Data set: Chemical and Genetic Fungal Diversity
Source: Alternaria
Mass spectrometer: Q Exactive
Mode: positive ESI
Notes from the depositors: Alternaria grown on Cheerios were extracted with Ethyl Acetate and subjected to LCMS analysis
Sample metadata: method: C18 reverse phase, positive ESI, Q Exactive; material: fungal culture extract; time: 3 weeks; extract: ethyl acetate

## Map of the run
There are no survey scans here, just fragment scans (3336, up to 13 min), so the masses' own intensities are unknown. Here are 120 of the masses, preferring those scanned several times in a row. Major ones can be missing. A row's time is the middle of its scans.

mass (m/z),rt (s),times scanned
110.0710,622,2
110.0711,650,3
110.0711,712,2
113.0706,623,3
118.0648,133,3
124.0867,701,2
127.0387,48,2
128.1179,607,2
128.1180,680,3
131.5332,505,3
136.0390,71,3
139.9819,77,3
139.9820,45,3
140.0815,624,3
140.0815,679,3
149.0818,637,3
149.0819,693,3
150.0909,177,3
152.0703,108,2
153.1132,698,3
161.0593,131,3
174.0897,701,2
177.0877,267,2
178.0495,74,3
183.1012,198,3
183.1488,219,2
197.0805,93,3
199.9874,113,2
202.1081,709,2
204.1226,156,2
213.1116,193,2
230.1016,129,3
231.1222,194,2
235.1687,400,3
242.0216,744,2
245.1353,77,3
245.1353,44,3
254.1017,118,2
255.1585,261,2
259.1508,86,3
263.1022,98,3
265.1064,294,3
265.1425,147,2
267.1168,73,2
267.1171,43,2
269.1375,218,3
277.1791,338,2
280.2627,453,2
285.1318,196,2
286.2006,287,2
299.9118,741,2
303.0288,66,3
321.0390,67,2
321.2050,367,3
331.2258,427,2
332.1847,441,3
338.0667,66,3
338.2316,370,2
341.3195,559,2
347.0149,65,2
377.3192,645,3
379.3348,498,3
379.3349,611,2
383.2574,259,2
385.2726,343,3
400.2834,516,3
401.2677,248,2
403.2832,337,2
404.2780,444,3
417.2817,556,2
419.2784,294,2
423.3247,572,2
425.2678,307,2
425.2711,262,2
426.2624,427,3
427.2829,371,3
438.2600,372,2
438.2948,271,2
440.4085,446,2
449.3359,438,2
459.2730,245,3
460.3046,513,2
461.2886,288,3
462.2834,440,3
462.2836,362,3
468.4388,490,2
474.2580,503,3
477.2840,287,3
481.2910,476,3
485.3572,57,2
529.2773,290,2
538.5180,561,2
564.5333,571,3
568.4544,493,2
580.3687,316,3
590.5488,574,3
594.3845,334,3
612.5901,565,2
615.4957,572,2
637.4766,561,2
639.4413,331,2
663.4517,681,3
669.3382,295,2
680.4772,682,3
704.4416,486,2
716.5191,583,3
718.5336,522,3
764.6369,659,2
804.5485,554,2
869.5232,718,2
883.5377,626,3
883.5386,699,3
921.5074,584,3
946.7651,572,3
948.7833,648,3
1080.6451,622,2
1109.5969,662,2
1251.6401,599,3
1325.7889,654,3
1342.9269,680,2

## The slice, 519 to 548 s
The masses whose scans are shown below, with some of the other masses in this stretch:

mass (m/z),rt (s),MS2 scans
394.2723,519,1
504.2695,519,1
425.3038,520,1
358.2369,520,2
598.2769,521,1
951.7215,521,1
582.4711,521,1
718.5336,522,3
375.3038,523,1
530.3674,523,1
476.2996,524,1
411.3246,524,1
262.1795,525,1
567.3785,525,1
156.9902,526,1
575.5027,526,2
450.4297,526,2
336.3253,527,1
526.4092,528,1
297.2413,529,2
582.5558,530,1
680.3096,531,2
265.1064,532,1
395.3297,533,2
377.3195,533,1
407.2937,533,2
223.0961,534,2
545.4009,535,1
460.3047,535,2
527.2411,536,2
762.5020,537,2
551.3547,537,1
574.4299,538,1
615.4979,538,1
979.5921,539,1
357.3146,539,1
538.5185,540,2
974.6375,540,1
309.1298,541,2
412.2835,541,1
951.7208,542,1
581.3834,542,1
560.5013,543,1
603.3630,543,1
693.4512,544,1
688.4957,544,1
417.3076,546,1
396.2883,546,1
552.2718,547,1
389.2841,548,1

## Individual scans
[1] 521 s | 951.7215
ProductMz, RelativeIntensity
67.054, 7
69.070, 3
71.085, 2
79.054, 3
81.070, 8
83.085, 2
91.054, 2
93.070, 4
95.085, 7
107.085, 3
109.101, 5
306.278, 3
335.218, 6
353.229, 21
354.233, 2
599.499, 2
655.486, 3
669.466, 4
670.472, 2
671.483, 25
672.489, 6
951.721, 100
Best ion formula, uncertain: C57H100NaO9+.
Annotated peaks:
951.721: precursor
672.489: C39H69NaO7+•
671.483: C39H68NaO7+
599.499: C37H68NaO4+
353.229: C18H34NaO5+
335.218: C18H32NaO4+
109.101: C8H13+
107.085: C8H11+
95.085: C7H11+
93.070: C7H9+
91.054: C7H7+
83.085: C6H11+
81.070: C6H9+
79.054: C6H7+
71.085: C5H11+
69.070: C5H9+
67.054: C5H7+

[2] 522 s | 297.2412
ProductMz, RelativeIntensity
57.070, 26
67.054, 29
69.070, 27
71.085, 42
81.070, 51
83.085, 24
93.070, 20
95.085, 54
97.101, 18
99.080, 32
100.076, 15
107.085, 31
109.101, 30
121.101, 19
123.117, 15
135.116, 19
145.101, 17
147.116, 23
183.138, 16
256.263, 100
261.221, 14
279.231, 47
Ion formula C18H33O3+; adduct and structure open. (p = 1.00).
Annotated peaks:
279.231: C18H31O2+
261.221: C18H29O+
183.138: C11H19O2+
147.116: C11H15+
145.101: C11H13+
135.116: C10H15+
123.117: C9H15+
121.101: C9H13+
109.101: C8H13+
107.085: C8H11+
99.080: C6H11O+
97.101: C7H13+
95.085: C7H11+
93.070: C7H9+
83.085: C6H11+
81.070: C6H9+
71.085: C5H11+
69.070: C5H9+
67.054: C5H7+
57.070: C4H9+

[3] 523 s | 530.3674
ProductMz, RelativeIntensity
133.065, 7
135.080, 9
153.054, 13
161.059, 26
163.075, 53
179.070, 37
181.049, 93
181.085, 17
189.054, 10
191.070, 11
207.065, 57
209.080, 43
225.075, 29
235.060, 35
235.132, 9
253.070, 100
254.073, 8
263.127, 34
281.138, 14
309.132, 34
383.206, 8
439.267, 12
Ion C28H52NO8+, likely [M+NH4]+ of C28H48O8; structure open. (p = 0.87).
Annotated peaks:
281.138: C15H21O5+
263.127: C15H19O4+
253.070: C12H13O6+
235.132: C14H19O3+
235.060: C12H11O5+
225.075: C11H13O5+
209.080: C11H13O4+
207.065: C11H11O4+
191.070: C11H11O3+
189.054: C11H9O3+
181.085: C10H13O3+
181.049: C9H9O4+
179.070: C10H11O3+
163.075: C10H11O2+
161.059: C10H9O2+
153.054: C8H9O3+
135.080: C9H11O+
133.065: C9H9O+

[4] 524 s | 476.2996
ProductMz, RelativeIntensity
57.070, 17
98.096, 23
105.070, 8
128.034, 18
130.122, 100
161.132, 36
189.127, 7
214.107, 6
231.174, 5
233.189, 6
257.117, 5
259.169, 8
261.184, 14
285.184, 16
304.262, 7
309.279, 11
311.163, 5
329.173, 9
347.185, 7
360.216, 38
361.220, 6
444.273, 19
Ion C27H42NO6+, likely [M+H]+ of C27H41NO6; structure open. (p = 0.82).
Annotated peaks:
444.273: C26H38NO5+
360.216: C21H30NO4+
347.185: C20H27O5+
329.173: C20H25O4+
309.279: C20H37O2+
304.262: C20H34NO+
285.184: C19H25O2+
261.184: C17H25O2+
259.169: C17H23O2+
257.117: C16H17O3+
233.189: C16H25O+
231.174: C16H23O+
214.107: C10H16NO4+
189.127: C13H17O+
161.132: C12H17+
130.122: C7H16NO+
128.034: C5H6NO3+
105.070: C8H9+
98.096: C6H12N+
57.070: C4H9+

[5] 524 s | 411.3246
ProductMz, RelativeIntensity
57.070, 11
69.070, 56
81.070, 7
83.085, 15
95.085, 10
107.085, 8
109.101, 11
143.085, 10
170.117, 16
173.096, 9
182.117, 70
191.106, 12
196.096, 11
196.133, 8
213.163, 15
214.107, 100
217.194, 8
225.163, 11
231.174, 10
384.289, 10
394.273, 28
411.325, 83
Ion formula C28H43O2+; adduct and structure open. A better scan would help confirm this. Much of the strong signal is not assigned to this ion.

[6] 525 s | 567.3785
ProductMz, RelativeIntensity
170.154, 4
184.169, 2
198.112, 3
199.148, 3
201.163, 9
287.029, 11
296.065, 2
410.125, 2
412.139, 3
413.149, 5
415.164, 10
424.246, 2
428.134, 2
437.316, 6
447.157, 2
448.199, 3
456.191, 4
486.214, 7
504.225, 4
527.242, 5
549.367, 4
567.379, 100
Best ion formula, uncertain: C34H51N2O5+. A better scan would help confirm this.

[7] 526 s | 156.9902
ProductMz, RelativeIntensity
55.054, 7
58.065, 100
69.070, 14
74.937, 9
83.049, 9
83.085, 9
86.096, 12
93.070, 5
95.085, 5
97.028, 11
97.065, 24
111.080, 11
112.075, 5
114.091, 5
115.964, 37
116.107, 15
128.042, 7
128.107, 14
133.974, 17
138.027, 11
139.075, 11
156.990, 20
No formula scored well. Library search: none.

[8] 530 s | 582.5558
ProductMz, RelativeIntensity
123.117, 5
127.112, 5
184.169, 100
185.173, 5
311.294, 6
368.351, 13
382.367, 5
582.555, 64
Best ion formula, uncertain: C35H72N3O3+. A better scan would help confirm this. (p = 0.71).
Annotated peaks:
582.555: precursor
382.367: C24H48NO2+
368.351: C23H46NO2+
311.294: C20H39O2+
184.169: C11H22NO+
127.112: C8H15O+
123.117: C9H15+

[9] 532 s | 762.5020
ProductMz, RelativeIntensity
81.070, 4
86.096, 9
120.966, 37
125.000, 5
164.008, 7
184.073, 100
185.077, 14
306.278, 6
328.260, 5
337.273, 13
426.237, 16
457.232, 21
Best ion formula, uncertain: C41H74NNaO8P+. A better scan would help confirm this. (p = 0.77).
Annotated peaks:
457.232: C21H39NaO7P+
426.237: C20H38NNaO5P+
337.273: C21H37O3+
328.260: C20H35NNaO+
306.278: C20H36NO+
164.008: C2H8NNaO4P+
86.096: C5H12N+
81.070: C6H9+

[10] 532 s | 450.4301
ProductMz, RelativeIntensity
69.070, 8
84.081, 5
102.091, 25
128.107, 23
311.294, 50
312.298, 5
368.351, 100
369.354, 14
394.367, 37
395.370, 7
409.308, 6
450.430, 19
Best ion formula, uncertain: C29H56NO2+. A better scan would help confirm this. (p = 0.88).
Annotated peaks:
450.430: precursor
394.367: C25H48NO2+
368.351: C23H46NO2+
311.294: C20H39O2+
128.107: C7H14NO+
102.091: C5H12NO+
84.081: C5H10N+
69.070: C5H9+

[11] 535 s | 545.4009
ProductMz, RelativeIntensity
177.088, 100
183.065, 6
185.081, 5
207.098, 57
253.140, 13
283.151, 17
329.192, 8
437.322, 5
Best ion formula, uncertain: C28H58NaO8+. Another ion of the same compound would help confirm this. (p = 0.66).
Annotated peaks:
329.192: C15H30NaO6+
185.081: C9H13O4+
183.065: C9H11O4+

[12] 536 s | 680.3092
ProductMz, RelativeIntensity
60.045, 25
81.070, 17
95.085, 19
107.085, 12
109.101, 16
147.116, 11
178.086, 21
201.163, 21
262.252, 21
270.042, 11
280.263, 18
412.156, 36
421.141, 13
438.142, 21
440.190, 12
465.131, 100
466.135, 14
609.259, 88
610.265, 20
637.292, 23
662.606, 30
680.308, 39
By mass alone: 147.116 C11H15+, 109.101 C8H13+, 107.085 C8H11+, 95.085 C7H11+, 81.070 C6H9+, 60.045 C2H6NO+. No formula scored well. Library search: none.

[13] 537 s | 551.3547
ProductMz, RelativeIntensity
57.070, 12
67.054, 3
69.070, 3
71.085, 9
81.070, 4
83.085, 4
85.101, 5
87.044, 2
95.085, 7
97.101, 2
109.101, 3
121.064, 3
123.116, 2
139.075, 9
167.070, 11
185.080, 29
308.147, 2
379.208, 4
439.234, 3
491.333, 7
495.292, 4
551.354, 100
Ion C29H52NaO8+, likely [M+Na]+ of C29H52O8; structure open. (p = 0.83).
Annotated peaks:
551.354: precursor
495.292: C25H44NaO8+
491.333: C27H48NaO6+
379.208: C19H32NaO6+
185.080: C9H13O4+
167.070: C9H11O3+
139.075: C8H11O2+
123.116: C9H15+
121.064: C8H9O+
109.101: C8H13+
97.101: C7H13+
95.085: C7H11+
87.044: C4H7O2+
85.101: C6H13+
83.085: C6H11+
81.070: C6H9+
71.085: C5H11+
69.070: C5H9+
67.054: C5H7+
57.070: C4H9+

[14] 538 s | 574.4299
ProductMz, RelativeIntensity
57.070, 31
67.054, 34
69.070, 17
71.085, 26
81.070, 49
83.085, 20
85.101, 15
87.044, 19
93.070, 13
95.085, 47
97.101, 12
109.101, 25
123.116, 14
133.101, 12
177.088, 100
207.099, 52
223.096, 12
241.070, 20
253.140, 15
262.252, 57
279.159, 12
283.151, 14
Best ion formula, uncertain: C31H60NO8+. This spectrum alone may not be enough to confirm it. (p = 0.55).
Annotated peaks:
279.159: C16H23O4+
262.252: C18H32N+
241.070: C11H13O6+
223.096: C12H15O4+
133.101: C10H13+
123.116: C9H15+
109.101: C8H13+
97.101: C7H13+
95.085: C7H11+
93.070: C7H9+
87.044: C4H7O2+
85.101: C6H13+
83.085: C6H11+
81.070: C6H9+
71.085: C5H11+
69.070: C5H9+
67.054: C5H7+
57.070: C4H9+

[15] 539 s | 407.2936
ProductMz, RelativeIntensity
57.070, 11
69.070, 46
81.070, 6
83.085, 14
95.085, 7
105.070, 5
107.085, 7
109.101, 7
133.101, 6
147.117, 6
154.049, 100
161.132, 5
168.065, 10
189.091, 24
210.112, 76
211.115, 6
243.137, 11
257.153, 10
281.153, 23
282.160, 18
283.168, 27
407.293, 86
Ion C28H39O2+, likely [M+H]+ of C28H38O2; structure open.

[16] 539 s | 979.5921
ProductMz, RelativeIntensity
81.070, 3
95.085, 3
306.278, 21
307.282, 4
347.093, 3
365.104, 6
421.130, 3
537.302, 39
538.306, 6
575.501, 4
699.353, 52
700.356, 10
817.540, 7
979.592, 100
Mass differences fit C6H10O5 to 817.540. By mass alone: 95.085 C7H11+. No formula scored well. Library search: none.

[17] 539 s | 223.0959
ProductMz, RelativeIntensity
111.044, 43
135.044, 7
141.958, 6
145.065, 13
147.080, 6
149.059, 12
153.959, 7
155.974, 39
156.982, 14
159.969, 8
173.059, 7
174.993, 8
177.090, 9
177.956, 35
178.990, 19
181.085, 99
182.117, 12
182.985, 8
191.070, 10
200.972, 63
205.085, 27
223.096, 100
Ion C12H15O4+, likely [M+H]+ of C12H14O4; structure open. (p = 0.82).
Annotated peaks:
223.096: precursor
205.085: C12H13O3+
191.070: C11H11O3+
181.085: C10H13O3+
177.090: C11H13O2+
173.059: C11H9O2+
149.059: C9H9O2+
147.080: C10H11O+
145.065: C10H9O+
135.044: C8H7O2+
111.044: C6H7O2+

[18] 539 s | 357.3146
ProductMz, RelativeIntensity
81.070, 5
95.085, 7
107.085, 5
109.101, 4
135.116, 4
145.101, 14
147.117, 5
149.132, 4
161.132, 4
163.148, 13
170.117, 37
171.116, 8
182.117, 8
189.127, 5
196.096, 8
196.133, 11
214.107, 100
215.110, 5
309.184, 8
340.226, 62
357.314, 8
Ion formula C25H41O+; adduct and structure open. A better scan would help confirm this. Much of the strong signal is not assigned to this ion.

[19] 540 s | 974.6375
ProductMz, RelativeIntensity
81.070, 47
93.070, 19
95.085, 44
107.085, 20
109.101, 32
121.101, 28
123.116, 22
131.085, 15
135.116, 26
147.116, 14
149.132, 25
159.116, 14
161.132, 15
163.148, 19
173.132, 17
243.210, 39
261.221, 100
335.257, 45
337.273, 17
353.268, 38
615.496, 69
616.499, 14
By mass alone: 173.132 C13H17+, 163.148 C12H19+, 161.132 C12H17+, 159.116 C12H15+, 149.132 C11H17+, 147.116 C11H15+, 135.116 C10H15+, 131.085 C10H11+, 123.116 C9H15+, 121.101 C9H13+, 109.101 C8H13+, 107.085 C8H11+, 95.085 C7H11+, 93.070 C7H9+, 81.070 C6H9+. No formula scored well. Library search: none.

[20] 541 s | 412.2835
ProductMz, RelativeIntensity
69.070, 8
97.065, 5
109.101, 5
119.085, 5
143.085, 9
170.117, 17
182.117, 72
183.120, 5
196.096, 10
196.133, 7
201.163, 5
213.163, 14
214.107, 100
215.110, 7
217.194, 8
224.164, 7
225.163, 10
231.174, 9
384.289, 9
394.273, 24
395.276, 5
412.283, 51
Ion formula C26H38NO3+; adduct and structure open. (p = 0.99). Likely class: Prenol lipids.
Annotated peaks:
412.283: precursor
394.273: C26H36NO2+
384.289: C25H38NO2+
231.174: C16H23O+
225.163: C17H21+
224.164: C13H22NO2+
217.194: C16H25+
213.163: C16H21+
201.163: C15H21+
196.133: C11H18NO2+
196.096: C10H14NO3+
182.117: C10H16NO2+
170.117: C9H16NO2+
143.085: C11H11+
119.085: C9H11+
109.101: C8H13+
97.065: C6H9O+
69.070: C5H9+

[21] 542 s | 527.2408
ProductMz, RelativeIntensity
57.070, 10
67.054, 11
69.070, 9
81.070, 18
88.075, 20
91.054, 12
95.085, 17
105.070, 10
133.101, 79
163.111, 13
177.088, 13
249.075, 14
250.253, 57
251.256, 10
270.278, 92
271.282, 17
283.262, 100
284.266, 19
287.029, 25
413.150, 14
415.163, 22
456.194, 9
By mass alone: 163.111 C11H15O+, 133.101 C10H13+, 105.070 C8H9+, 95.085 C7H11+, 91.054 C7H7+, 88.075 C4H10NO+, 81.070 C6H9+, 69.070 C5H9+, 67.054 C5H7+, 57.070 C4H9+. Ranked ion formulas (unconfirmed): C25H39N2O8S+, score 0.14. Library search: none.

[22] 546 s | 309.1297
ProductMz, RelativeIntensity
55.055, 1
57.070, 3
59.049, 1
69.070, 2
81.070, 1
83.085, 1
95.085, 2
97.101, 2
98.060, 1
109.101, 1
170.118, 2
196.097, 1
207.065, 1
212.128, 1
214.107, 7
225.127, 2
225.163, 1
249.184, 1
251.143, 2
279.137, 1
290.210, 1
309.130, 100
Best ion formula, uncertain: C14H22NaO6+. A better scan would help confirm this.

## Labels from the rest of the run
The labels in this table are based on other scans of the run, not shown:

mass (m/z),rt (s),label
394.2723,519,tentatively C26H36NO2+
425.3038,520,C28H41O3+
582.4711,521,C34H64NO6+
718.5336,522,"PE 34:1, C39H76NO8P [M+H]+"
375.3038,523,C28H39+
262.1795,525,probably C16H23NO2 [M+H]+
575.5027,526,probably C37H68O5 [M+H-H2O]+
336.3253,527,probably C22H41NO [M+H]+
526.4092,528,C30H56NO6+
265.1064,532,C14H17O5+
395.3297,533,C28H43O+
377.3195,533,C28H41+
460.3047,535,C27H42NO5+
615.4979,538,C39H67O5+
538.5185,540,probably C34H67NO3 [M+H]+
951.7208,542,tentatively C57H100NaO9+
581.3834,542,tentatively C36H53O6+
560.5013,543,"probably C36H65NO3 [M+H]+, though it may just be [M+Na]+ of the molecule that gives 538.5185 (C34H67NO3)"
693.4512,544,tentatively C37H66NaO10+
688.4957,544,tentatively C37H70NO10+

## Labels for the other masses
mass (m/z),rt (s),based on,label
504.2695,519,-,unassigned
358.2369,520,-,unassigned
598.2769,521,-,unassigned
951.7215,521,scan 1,tentatively C57H100NaO9+
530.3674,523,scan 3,probably C28H48O8 [M+NH4]+
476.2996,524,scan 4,probably C27H41NO6 [M+H]+
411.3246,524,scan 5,probably C28H43O2+ (the spectrum may be mixed)
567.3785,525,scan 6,tentatively C34H51N2O5+
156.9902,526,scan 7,unassigned
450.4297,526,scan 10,tentatively C29H56NO2+
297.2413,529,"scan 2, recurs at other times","C18H33O3+ (perhaps background, or a peak's tail)"
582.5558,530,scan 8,tentatively C35H72N3O3+
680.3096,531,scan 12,unassigned
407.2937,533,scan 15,probably C28H38O2 [M+H]+
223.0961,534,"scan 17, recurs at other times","probably C12H14O4 [M+H]+ (perhaps background, or a peak's tail)"
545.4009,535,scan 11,tentatively C28H58NaO8+
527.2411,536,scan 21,unassigned
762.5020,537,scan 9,tentatively C41H74NNaO8P+
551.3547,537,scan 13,probably C29H52O8 [M+Na]+
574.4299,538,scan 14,tentatively C31H60NO8+
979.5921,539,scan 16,unassigned
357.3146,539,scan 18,probably C25H41O+ (the spectrum may be mixed)
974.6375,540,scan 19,unassigned
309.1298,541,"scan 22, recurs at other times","tentatively C14H22NaO6+ (perhaps background, or a peak's tail)"
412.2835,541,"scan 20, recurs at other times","C26H38NO3+ (perhaps background, or a peak's tail)"
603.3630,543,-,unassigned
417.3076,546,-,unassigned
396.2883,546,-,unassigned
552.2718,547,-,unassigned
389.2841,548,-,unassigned